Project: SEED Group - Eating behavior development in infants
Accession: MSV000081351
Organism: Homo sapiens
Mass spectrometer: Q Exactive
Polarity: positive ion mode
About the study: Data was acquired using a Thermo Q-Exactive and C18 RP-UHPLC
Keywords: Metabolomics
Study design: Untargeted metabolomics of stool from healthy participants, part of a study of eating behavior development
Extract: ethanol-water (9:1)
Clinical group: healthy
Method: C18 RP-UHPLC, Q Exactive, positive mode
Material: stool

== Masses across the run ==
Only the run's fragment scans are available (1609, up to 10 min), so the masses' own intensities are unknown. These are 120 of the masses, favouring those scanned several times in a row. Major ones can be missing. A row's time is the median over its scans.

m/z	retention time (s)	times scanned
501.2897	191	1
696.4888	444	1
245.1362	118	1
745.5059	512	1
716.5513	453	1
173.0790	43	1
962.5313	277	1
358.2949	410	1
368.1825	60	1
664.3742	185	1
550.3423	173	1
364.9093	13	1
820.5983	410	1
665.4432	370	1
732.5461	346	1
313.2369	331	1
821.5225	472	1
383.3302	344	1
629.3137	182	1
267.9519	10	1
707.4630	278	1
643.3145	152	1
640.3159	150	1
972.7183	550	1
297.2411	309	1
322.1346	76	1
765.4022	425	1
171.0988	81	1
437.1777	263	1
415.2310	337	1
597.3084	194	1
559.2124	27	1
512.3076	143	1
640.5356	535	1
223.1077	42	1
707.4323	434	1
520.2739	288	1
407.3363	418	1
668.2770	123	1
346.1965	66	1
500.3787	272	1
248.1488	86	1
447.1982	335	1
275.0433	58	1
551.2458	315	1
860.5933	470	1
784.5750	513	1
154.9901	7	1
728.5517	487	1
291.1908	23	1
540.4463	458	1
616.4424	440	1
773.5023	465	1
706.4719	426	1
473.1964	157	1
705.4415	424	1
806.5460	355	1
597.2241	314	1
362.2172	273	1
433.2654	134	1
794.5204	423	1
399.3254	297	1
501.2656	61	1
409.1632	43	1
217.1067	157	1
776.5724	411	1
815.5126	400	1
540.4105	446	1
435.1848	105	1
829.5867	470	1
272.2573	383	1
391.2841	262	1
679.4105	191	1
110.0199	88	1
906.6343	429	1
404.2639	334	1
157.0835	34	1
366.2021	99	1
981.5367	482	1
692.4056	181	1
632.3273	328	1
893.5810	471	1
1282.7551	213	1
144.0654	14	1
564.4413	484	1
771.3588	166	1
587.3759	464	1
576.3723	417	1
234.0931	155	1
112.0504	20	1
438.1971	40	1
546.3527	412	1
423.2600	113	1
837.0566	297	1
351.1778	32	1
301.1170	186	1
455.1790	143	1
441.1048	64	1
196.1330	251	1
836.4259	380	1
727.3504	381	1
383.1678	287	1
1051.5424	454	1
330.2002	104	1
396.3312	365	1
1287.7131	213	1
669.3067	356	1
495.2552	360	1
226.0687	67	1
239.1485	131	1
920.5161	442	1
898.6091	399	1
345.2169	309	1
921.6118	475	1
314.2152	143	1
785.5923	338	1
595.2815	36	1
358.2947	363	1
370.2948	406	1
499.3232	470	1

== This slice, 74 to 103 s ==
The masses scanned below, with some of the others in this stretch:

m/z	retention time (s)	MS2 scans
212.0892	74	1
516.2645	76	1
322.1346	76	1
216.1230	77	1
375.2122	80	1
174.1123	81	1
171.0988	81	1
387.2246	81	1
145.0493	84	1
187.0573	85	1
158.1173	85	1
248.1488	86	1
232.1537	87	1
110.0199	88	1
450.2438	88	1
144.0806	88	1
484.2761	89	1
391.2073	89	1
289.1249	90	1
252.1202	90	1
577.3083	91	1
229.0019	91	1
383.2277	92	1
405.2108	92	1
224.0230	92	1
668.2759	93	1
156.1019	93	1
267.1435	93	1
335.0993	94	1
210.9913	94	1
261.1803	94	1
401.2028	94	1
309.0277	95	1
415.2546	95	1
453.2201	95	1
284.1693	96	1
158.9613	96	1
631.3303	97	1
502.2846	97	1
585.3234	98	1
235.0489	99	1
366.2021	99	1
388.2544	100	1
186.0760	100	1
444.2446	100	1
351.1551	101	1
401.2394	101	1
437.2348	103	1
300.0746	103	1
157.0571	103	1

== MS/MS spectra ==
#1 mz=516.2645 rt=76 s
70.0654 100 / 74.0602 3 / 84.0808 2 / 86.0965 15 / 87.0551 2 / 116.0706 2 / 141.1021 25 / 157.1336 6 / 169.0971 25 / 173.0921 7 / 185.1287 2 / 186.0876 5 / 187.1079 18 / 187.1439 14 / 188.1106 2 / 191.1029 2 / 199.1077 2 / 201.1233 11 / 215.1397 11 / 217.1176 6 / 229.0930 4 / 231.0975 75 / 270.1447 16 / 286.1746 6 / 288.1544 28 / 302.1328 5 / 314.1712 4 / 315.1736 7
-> C22H38N5O9+; most likely C22H37N5O9 as [M+H]+. No structure assigned. Confidence 0.95. Likely class: Polypeptides.
Ranked candidates for C22H37N5O9 [M+H]+:
  CC(C)CC(NC(=O)C(N)CC(=O)O)C(=O)N1CCCC1C(=O)NC(C)C(=O)NC(C(=O)O)C(C)O (in silico) (6%)
  CCC(C)C(NC(=O)C(N)CC(=O)O)C(=O)N1CCCC1C(=O)NC(C)C(=O)NC(C(=O)O)C(C)O (in silico) (5%)
  not listed (89%)
Fragment ions:
  70.0654: C4H8N+
  86.0965: C5H12N+
  141.1021: C7H13N2O+
  157.1336: C8H17N2O+
  169.0971: C8H13N2O2+
  173.0921: C7H13N2O3+
  186.0876: C7H12N3O3+
  187.1079: C8H15N2O3+
  187.1439: C9H19N2O2+
  201.1233: C9H17N2O3+
  215.1397: C10H19N2O3+
  217.1176: C9H17N2O4+
  231.0975: C9H15N2O5+
  270.1447: C12H20N3O4+
  286.1746: C13H24N3O4+
  288.1544: C12H22N3O5+
  314.1712: C14H24N3O5+

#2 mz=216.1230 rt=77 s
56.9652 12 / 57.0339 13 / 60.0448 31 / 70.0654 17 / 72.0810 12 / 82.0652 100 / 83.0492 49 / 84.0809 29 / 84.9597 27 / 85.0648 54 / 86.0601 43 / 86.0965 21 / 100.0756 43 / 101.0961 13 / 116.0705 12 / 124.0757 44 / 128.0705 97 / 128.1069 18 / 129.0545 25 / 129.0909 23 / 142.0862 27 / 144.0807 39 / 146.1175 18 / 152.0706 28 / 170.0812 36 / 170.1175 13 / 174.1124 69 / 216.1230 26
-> C10H18NO4+; most likely C10H17NO4 as [M+H]+. No structure assigned. Confidence 0.75. Likely class: Carboxylic acids and derivatives.
Fragment ions:
  57.0339: C3H5O+
  60.0448: C2H6NO+
  70.0654: C4H8N+
  72.0810: C4H10N+
  82.0652: C5H8N+
  83.0492: C5H7O+
  84.0809: C5H10N+
  85.0648: C5H9O+
  86.0601: C4H8NO+
  86.0965: C5H12N+
  100.0756: C5H10NO+
  101.0961: C6H13O+
  116.0705: C5H10NO2+
  124.0757: C7H10NO+ (loss of C3H8O3)
  128.0705: C6H10NO2+ (loss of C4H8O2)
  128.1069: C7H14NO+ (loss of C3H4O3)
  129.0545: C6H9O3+ (loss of C4H9NO)
  129.0909: C7H13O2+ (loss of C3H5NO2)
  142.0862: C7H12NO2+ (loss of C3H6O2)
  144.0807: C10H10N+
  146.1175: C7H16NO2+ (loss of C3H2O2)
  152.0706: C8H10NO2+
  170.0812: C8H12NO3+ (loss of C2H6O)
  170.1175: C9H16NO2+ (loss of CH2O2)
  174.1124: C8H16NO3+ (loss of C2H2O)
  216.1230: precursor

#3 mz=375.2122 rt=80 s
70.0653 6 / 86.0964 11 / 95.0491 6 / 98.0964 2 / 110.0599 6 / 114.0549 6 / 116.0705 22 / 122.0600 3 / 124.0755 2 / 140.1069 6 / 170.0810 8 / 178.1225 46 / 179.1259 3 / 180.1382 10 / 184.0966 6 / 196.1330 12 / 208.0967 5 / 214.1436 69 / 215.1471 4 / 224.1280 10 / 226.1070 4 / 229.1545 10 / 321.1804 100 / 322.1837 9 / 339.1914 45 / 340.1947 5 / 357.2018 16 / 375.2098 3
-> C17H31N2O7+; most likely C17H30N2O7 as [M+H]+. No structure assigned. Confidence 0.96.
Fragment ions:
  70.0653: C4H8N+
  86.0964: C5H12N+
  95.0491: C6H7O+
  110.0599: C6H8NO+
  114.0549: C5H8NO2+
  116.0705: C5H10NO2+
  140.1069: C8H14NO+
  170.0810: C8H12NO3+
  178.1225: C11H16NO+
  180.1382: C11H18NO+
  184.0966: C9H14NO3+
  196.1330: C11H18NO2+
  214.1436: C11H20NO3+
  224.1280: C12H18NO3+
  229.1545: C11H21N2O3+
  321.1804: C17H25N2O4+ (loss of 3 H2O)
  339.1914: C17H27N2O5+ (loss of 2 H2O)
  357.2018: C17H29N2O6+ (loss of H2O)
  375.2098: precursor

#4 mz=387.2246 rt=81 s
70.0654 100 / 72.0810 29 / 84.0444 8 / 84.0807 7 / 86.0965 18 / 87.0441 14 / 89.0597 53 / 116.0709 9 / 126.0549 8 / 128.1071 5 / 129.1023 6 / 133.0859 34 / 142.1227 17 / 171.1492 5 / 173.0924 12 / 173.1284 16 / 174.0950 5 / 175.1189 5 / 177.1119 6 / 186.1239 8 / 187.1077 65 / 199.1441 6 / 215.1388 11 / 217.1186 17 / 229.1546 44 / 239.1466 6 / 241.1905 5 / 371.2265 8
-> C17H31N4O6+; most likely C17H30N4O6 as [M+H]+. No structure assigned. Confidence 0.95.
Fragment ions:
  70.0654: C4H8N+
  72.0810: C4H10N+
  84.0444: C4H6NO+
  84.0807: C5H10N+
  86.0965: C5H12N+
  87.0441: C4H7O2+
  89.0597: C4H9O2+
  116.0709: C5H10NO2+
  126.0549: C6H8NO2+
  128.1071: C7H14NO+
  129.1023: C6H13N2O+
  142.1227: C8H16NO+
  171.1492: C9H19N2O+
  173.0924: C7H13N2O3+
  173.1284: C8H17N2O2+
  175.1189: C6H15N4O2+
  177.1119: C8H17O4+
  186.1239: C8H16N3O2+
  187.1077: C8H15N2O3+
  199.1441: C10H19N2O2+
  215.1388: C10H19N2O3+
  217.1186: C9H17N2O4+
  229.1546: C11H21N2O3+
  241.1905: C13H25N2O2+

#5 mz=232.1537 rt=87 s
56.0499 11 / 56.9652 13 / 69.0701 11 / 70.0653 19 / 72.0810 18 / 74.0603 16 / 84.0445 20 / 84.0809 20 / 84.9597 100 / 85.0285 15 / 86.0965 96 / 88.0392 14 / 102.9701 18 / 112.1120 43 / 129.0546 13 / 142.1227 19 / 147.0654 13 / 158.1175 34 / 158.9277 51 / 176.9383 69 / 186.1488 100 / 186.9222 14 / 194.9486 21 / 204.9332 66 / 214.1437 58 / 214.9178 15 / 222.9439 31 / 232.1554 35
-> Ion formula C11H22NO4+; adduct and structure open. Confidence 0.96.
Fragment ions:
  56.0499: C3H6N+
  69.0701: C5H9+
  70.0653: C4H8N+
  72.0810: C4H10N+
  74.0603: C3H8NO+
  84.0445: C4H6NO+
  84.0809: C5H10N+
  85.0285: C4H5O2+
  86.0965: C5H12N+
  88.0392: C3H6NO2+
  112.1120: C7H14N+
  129.0546: C6H9O3+
  142.1227: C8H16NO+ (loss of C3H6O3)
  147.0654: C6H11O4+ (loss of C5H11N)
  158.1175: C8H16NO2+ (loss of C3H6O2)
  186.1488: C10H20NO2+ (loss of CH2O2)
  214.1437: C11H20NO3+ (loss of H2O)
  232.1554: precursor

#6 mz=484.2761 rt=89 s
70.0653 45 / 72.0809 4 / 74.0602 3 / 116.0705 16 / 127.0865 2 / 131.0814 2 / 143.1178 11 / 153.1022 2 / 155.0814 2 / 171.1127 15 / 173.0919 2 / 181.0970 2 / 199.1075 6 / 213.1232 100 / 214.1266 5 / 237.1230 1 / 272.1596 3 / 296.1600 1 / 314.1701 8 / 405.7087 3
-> C22H38N5O7+; most likely C22H37N5O7 as [M+H]+. No structure assigned. Confidence 1.00.
Ranked candidates for C22H37N5O7 [M+H]+:
  CC(N)C(=O)NC(C(=O)NC(C(=O)N1CCCC1C(=O)N1CCCC1C(=O)O)C(C)O)C(C)C (in silico) (16%)
  not listed (84%)
Fragment ions:
  70.0653: C4H8N+
  72.0809: C4H10N+
  116.0705: C5H10NO2+
  143.1178: C7H15N2O+
  171.1127: C8H15N2O2+
  199.1075: C9H15N2O3+
  213.1232: C10H17N2O3+
  314.1701: C14H24N3O5+

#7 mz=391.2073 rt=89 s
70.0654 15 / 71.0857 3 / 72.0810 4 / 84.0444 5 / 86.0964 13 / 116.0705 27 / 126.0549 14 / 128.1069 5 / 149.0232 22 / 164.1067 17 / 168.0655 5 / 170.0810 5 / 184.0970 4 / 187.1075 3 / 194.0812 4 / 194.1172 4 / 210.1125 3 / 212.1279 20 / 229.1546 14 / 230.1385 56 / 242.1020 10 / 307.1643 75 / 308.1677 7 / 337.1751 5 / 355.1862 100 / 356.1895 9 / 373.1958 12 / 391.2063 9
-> C17H31N2O8+; most likely C17H30N2O8 as [M+H]+. No structure assigned. Confidence 0.97.
Ranked candidates for C17H30N2O8 [M+H]+:
  CC(C)CC(NCC(=O)C(O)C(O)C(O)CO)C(=O)N1CCCC1C(=O)O (in silico) (15%)
  not listed (85%)
Fragment ions:
  70.0654: C4H8N+
  84.0444: C4H6NO+
  86.0964: C5H12N+
  116.0705: C5H10NO2+
  126.0549: C6H8NO2+
  128.1069: C7H14NO+
  149.0232: C8H5O3+
  164.1067: C10H14NO+
  168.0655: C8H10NO3+
  170.0810: C8H12NO3+
  194.1172: C11H16NO2+
  212.1279: C11H18NO3+
  229.1546: C11H21N2O3+
  230.1385: C11H20NO4+
  242.1020: C11H16NO5+
  307.1643: C16H23N2O4+
  337.1751: C17H25N2O5+ (loss of 3 H2O)
  355.1862: C17H27N2O6+ (loss of 2 H2O)
  373.1958: C17H29N2O7+ (loss of H2O)
  391.2063: precursor

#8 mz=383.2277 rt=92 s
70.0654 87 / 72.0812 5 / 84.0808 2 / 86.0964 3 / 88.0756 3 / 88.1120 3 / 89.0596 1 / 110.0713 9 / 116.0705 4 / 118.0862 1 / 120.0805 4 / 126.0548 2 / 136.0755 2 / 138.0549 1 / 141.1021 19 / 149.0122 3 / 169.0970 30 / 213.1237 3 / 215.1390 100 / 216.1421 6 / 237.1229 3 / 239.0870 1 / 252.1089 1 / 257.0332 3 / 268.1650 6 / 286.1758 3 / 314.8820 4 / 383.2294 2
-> C18H31N4O5+; most likely C18H30N4O5 as [M+H]+. No structure assigned. Confidence 0.98. Likely class: Polypeptides.
Ranked candidates for C18H30N4O5 [M+H]+:
  CC(NC(=O)C1CCCN1)C(=O)N1CCCC1C(=O)NC(C(=O)O)C(C)C (in silico) (21%)
  not listed (79%)
Fragment ions:
  70.0654: C4H8N+
  72.0812: C4H10N+
  110.0713: C5H8N3+
  120.0805: C8H10N+
  141.1021: C7H13N2O+
  169.0970: C8H13N2O2+
  215.1390: C10H19N2O3+
  268.1650: C13H22N3O3+
  383.2294: precursor

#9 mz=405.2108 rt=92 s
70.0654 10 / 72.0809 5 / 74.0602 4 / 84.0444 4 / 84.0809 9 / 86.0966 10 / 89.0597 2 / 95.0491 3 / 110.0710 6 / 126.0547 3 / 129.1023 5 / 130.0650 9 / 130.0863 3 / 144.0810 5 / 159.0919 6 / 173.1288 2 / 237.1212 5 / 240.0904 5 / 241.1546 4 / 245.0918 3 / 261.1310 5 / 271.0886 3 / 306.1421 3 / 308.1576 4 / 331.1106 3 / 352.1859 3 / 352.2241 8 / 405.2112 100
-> Comes out with scan 8, and the two masses fit one molecule, C18H30N4O5, as [M+H]+ there and [M+Na]+ here. That would make the ion C18H30N4NaO5+.
Fragment ions:
  70.0654: C4H8N+
  72.0809: C4H10N+
  74.0602: C3H8NO+
  84.0444: C4H6NO+
  84.0809: C5H10N+
  86.0966: C5H12N+
  95.0491: C6H7O+
  110.0710: C5H8N3+
  126.0547: C6H8NO2+
  129.1023: C6H13N2O+
  130.0650: C9H8N+
  130.0863: C6H12NO2+
  144.0810: C10H10N+
  159.0919: C10H11N2+
  173.1288: C8H17N2O2+
  237.1212: C10H18N2NaO3+
  241.1546: C12H21N2O3+
  261.1310: C11H18N4NaO2+
  306.1421: C13H21N3NaO4+ (loss of C5H9NO)
  308.1576: C13H23N3NaO4+ (loss of C5H7NO)
  352.1859: C17H26N3O5+ (loss of CH4NNa)
  352.2241: C18H30N3O4+ (loss of NNaO)
  405.2112: precursor

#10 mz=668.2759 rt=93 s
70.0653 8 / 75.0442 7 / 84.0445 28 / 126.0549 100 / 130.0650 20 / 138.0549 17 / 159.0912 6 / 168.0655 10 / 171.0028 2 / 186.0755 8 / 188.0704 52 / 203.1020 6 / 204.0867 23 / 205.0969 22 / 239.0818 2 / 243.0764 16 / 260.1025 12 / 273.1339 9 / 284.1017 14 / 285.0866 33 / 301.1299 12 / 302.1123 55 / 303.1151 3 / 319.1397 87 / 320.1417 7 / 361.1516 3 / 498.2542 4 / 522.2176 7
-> C29H42N5O13+; most likely C29H41N5O13 as [M+H]+. No structure assigned. Confidence 0.92.
Fragment ions:
  70.0653: C4H8N+
  75.0442: C3H7O2+
  84.0445: C4H6NO+
  126.0549: C6H8NO2+
  130.0650: C9H8N+
  138.0549: C7H8NO2+
  159.0912: C10H11N2+
  168.0655: C8H10NO3+
  186.0755: C8H12NO4+
  188.0704: C11H10NO2+
  203.1020: C8H15N2O4+
  204.0867: C8H14NO5+
  205.0969: C11H13N2O2+
  243.0764: C13H11N2O3+
  260.1025: C13H14N3O3+
  284.1017: C15H14N3O3+
  285.0866: C15H13N2O4+
  301.1299: C15H17N4O3+
  302.1123: C15H16N3O4+

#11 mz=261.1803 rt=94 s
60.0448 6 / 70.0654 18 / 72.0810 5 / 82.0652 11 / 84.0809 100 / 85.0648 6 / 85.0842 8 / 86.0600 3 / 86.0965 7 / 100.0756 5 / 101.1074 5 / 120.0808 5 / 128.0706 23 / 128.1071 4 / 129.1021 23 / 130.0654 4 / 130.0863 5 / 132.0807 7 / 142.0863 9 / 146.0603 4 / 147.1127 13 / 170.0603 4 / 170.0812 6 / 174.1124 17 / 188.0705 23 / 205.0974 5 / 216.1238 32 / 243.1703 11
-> Tentative composition C12H25N2O4+. Confidence 0.63.
Fragment ions:
  60.0448: C2H6NO+
  70.0654: C4H8N+
  72.0810: C4H10N+
  82.0652: C5H8N+
  84.0809: C5H10N+
  85.0648: C5H9O+
  86.0965: C5H12N+
  100.0756: C5H10NO+
  101.1074: C5H13N2+
  120.0808: C8H10N+
  128.0706: C6H10NO2+
  129.1021: C6H13N2O+
  130.0863: C6H12NO2+
  132.0807: C9H10N+
  142.0863: C7H12NO2+
  147.1127: C6H15N2O2+
  174.1124: C8H16NO3+ (loss of C4H9NO)
  216.1238: C10H18NO4+ (loss of C2H7N)
  243.1703: C12H23N2O3+ (loss of H2O)

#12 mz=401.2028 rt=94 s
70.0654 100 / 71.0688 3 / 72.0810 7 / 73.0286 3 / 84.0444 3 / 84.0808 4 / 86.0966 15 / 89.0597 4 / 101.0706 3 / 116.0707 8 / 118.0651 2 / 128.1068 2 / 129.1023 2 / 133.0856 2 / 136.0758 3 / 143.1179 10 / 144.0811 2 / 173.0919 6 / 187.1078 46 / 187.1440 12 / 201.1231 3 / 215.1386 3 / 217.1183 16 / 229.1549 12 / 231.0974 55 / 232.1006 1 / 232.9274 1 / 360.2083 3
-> C17H29N4O7+; most likely C17H28N4O7 as [M+H]+. No structure assigned. Confidence 0.97.
Fragment ions:
  70.0654: C4H8N+
  72.0810: C4H10N+
  84.0808: C5H10N+
  86.0966: C5H12N+
  116.0707: C5H10NO2+
  143.1179: C7H15N2O+
  173.0919: C7H13N2O3+
  187.1078: C8H15N2O3+
  187.1440: C9H19N2O2+
  217.1183: C9H17N2O4+
  229.1549: C11H21N2O3+
  231.0974: C9H15N2O5+

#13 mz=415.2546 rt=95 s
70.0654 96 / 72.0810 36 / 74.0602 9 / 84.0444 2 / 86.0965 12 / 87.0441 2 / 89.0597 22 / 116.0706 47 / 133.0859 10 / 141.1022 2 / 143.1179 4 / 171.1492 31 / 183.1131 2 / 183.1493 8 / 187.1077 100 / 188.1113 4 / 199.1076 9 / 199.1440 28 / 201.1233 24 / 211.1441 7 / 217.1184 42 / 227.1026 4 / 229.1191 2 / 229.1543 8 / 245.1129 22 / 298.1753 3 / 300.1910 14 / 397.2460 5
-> C19H35N4O6+; most likely C19H34N4O6 as [M+H]+. No structure assigned. Confidence 0.99.
Fragment ions:
  70.0654: C4H8N+
  72.0810: C4H10N+
  74.0602: C3H8NO+
  86.0965: C5H12N+
  89.0597: C4H9O2+
  116.0706: C5H10NO2+
  171.1492: C9H19N2O+
  183.1493: C10H19N2O+
  187.1077: C8H15N2O3+
  199.1076: C9H15N2O3+
  199.1440: C10H19N2O2+
  201.1233: C9H17N2O3+
  211.1441: C11H19N2O2+
  217.1184: C9H17N2O4+
  227.1026: C10H15N2O4+
  229.1543: C11H21N2O3+
  245.1129: C10H17N2O5+
  300.1910: C14H26N3O4+
  397.2460: C19H33N4O5+ (loss of H2O)

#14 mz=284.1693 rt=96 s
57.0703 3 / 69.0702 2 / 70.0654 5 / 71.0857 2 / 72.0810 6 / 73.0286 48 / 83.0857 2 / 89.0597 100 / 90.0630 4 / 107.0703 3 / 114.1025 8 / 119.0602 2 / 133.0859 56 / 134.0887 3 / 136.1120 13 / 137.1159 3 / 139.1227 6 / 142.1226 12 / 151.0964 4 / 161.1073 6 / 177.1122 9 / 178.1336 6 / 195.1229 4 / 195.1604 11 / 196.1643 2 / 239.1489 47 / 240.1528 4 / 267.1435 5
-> C11H26NO7+; most likely C11H22O7 as [M+NH4]+. No structure assigned. Confidence 0.90. Likely class: Carboxylic acids and derivatives.
Ranked candidates for C11H22O7 [M+NH4]+:
  O=COCCOCCOCCOCCOCCO (in silico) (21%)
  not listed (79%)
Fragment ions:
  73.0286: C3H5O2+
  89.0597: C4H9O2+
  177.1122: C8H17O4+
  239.1489: C10H23O6+ (loss of CH3NO)
  267.1435: C11H23O7+ (loss of NH3)

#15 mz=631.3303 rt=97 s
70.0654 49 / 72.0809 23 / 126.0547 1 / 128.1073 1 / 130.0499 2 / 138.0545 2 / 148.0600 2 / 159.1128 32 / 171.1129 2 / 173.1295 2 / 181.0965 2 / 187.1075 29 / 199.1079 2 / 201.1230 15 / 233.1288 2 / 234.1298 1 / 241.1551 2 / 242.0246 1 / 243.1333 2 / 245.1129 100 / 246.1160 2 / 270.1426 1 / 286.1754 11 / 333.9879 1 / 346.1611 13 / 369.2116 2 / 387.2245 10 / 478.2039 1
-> C27H47N6O11+; most likely C27H46N6O11 as [M+H]+. No structure assigned. Confidence 0.99.
Fragment ions:
  70.0654: C4H8N+
  72.0809: C4H10N+
  159.1128: C7H15N2O2+
  187.1075: C8H15N2O3+
  201.1230: C9H17N2O3+
  245.1129: C10H17N2O5+
  286.1754: C13H24N3O4+
  346.1611: C14H24N3O7+
  387.2245: C17H31N4O6+

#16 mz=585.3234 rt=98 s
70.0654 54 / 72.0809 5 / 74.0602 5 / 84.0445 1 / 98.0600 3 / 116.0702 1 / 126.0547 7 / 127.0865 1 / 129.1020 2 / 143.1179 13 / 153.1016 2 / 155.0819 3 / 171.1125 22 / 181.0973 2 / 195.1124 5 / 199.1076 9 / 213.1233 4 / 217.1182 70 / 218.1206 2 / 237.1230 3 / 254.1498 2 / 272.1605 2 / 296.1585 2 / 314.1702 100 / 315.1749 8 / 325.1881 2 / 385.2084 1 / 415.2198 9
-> C26H45N6O9+; most likely C26H44N6O9 as [M+H]+. No structure assigned. Confidence 0.99.
Fragment ions:
  70.0654: C4H8N+
  72.0809: C4H10N+
  74.0602: C3H8NO+
  126.0547: C6H8NO2+
  143.1179: C7H15N2O+
  171.1125: C8H15N2O2+
  195.1124: C10H15N2O2+
  199.1076: C9H15N2O3+
  217.1182: C9H17N2O4+
  314.1702: C14H24N3O5+

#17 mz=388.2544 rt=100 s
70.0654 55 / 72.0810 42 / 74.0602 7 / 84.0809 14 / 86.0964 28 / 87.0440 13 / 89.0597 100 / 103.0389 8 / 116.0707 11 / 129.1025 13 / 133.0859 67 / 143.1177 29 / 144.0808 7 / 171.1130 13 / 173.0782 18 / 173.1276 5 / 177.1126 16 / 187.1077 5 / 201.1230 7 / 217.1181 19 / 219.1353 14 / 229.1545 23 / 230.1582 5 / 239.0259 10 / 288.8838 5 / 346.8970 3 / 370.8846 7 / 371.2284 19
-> Ion formula C16H38NO9+; adduct and structure open. Confidence 0.99.
Fragment ions:
  87.0440: C4H7O2+
  89.0597: C4H9O2+
  103.0389: C4H7O3+
  177.1126: C8H17O4+
  371.2284: C16H35O9+ (loss of NH3)

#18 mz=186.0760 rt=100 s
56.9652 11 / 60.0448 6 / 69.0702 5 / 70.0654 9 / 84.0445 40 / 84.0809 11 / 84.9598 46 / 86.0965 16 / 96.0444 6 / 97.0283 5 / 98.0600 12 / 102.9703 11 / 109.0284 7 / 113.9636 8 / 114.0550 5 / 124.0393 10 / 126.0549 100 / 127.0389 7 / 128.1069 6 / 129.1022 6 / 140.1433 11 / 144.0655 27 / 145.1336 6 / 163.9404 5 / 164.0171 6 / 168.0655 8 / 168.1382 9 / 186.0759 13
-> Ion formula C8H12NO4+; adduct and structure open. Confidence 1.00.
Ranked candidates for C8H13NO5 [M+H-H2O]+:
  CC(=O)NC1C2OCC(O2)C(O)C1O (16%)
  not listed (84%)
Fragment ions:
  60.0448: C2H6NO+
  69.0702: C5H9+
  70.0654: C4H8N+
  84.0445: C4H6NO+
  84.0809: C5H10N+
  86.0965: C5H12N+ (loss of C3O4)
  96.0444: C5H6NO+ (loss of C3H6O3)
  97.0283: C5H5O2+ (loss of C3H7NO2)
  98.0600: C5H8NO+ (loss of C3H4O3)
  109.0284: C6H5O2+ (loss of C2H7NO2)
  114.0550: C5H8NO2+ (loss of C3H4O2)
  124.0393: C6H6NO2+ (loss of C2H6O2)
  126.0549: C6H8NO2+ (loss of C2H4O2)
  127.0389: C6H7O3+ (loss of C2H5NO)
  144.0655: C6H10NO3+ (loss of C2H2O)
  168.0655: C8H10NO3+ (loss of H2O)
  186.0759: precursor

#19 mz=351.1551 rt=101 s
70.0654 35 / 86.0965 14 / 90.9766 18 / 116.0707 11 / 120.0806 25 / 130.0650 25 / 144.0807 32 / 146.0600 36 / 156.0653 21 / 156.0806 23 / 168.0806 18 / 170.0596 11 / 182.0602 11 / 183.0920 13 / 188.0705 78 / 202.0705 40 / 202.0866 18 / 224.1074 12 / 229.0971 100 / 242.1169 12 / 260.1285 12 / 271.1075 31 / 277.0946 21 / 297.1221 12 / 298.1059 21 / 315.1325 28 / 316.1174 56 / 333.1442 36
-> C17H23N2O6+; most likely C17H22N2O6 as [M+H]+. No structure assigned. Confidence 0.99.
Fragment ions:
  70.0654: C4H8N+
  86.0965: C5H12N+
  116.0707: C5H10NO2+
  120.0806: C8H10N+
  130.0650: C9H8N+
  144.0807: C10H10N+
  146.0600: C9H8NO+
  156.0653: C7H10NO3+
  156.0806: C11H10N+
  168.0806: C12H10N+
  170.0596: C11H8NO+
  182.0602: C12H8NO+
  183.0920: C12H11N2+
  188.0705: C11H10NO2+
  202.0705: C8H12NO5+
  202.0866: C12H12NO2+
  224.1074: C15H14NO+
  229.0971: C13H13N2O2+
  242.1169: C15H16NO2+
  260.1285: C15H18NO3+ (loss of C2H5NO3)
  271.1075: C15H15N2O3+
  277.0946: C14H15NO5+•
  297.1221: C17H17N2O3+ (loss of 3 H2O)
  298.1059: C17H16NO4+ (loss of 2 H2O + NH3)
  315.1325: C17H19N2O4+ (loss of 2 H2O)
  316.1174: C17H18NO5+ (loss of H2O + NH3)
  333.1442: C17H21N2O5+ (loss of H2O)

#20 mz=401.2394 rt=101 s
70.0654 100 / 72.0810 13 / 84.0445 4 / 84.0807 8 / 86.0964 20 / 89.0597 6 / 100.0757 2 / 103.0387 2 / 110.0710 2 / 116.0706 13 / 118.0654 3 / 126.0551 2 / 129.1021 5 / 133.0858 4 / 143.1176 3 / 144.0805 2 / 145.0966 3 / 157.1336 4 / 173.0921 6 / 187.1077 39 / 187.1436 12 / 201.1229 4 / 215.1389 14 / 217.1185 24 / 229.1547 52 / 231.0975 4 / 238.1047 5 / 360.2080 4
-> C18H33N4O6+; most likely C18H32N4O6 as [M+H]+. No structure assigned. Confidence 0.96.
Fragment ions:
  70.0654: C4H8N+
  72.0810: C4H10N+
  84.0445: C4H6NO+
  84.0807: C5H10N+
  86.0964: C5H12N+
  89.0597: C4H9O2+
  116.0706: C5H10NO2+
  129.1021: C6H13N2O+
  157.1336: C8H17N2O+
  173.0921: C7H13N2O3+
  187.1077: C8H15N2O3+
  187.1436: C9H19N2O2+
  215.1389: C10H19N2O3+
  217.1185: C9H17N2O4+
  229.1547: C11H21N2O3+
  231.0975: C9H15N2O5+

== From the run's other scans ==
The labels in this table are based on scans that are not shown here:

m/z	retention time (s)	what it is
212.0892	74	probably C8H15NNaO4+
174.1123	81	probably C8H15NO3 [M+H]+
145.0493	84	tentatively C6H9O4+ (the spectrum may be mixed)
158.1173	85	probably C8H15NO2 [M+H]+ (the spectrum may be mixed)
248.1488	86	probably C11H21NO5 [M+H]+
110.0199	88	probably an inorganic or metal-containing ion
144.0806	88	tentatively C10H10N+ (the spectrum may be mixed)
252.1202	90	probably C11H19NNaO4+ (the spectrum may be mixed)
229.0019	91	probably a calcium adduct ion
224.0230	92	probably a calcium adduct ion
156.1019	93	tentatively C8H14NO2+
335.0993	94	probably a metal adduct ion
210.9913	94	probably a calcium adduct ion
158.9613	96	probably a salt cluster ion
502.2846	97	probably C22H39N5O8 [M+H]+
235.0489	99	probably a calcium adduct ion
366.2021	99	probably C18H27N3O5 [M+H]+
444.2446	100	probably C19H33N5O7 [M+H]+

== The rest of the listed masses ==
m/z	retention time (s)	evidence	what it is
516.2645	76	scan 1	probably C22H37N5O9 [M+H]+
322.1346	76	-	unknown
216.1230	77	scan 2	probably C10H17NO4 [M+H]+
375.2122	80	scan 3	probably C17H30N2O7 [M+H]+
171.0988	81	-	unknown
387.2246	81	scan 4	probably C17H30N4O6 [M+H]+
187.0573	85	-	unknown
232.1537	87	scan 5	C11H22NO4+
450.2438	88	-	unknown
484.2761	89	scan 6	probably C22H37N5O7 [M+H]+
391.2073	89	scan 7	probably C17H30N2O8 [M+H]+
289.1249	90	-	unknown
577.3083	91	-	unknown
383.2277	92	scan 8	probably C18H30N4O5 [M+H]+
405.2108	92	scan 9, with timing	probably [M+Na]+ of the molecule that gives 383.2277 (C18H30N4O5)
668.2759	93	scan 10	probably C29H41N5O13 [M+H]+
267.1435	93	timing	probably [M+H]+ of the molecule that gives 284.1693 (C11H22O7)
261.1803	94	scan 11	tentatively C12H25N2O4+
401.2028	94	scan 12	probably C17H28N4O7 [M+H]+
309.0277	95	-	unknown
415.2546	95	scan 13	probably C19H34N4O6 [M+H]+
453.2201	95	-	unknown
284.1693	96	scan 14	probably C11H22O7 [M+NH4]+
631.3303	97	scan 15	probably C27H46N6O11 [M+H]+
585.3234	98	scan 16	probably C26H44N6O9 [M+H]+
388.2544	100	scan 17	C16H38NO9+
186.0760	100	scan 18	C8H12NO4+
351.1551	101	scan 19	probably C17H22N2O6 [M+H]+
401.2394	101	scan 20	probably C18H32N4O6 [M+H]+
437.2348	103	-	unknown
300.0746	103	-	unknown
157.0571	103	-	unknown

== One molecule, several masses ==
- At 92 s, 2 masses probably come from one molecule, C18H30N4O5: 383.2277 [M+H]+ and 405.2108 [M+Na]+.
- At 96 s, 2 masses probably come from one molecule, C11H22O7: 284.1693 [M+NH4]+ and 267.1435 [M+H]+.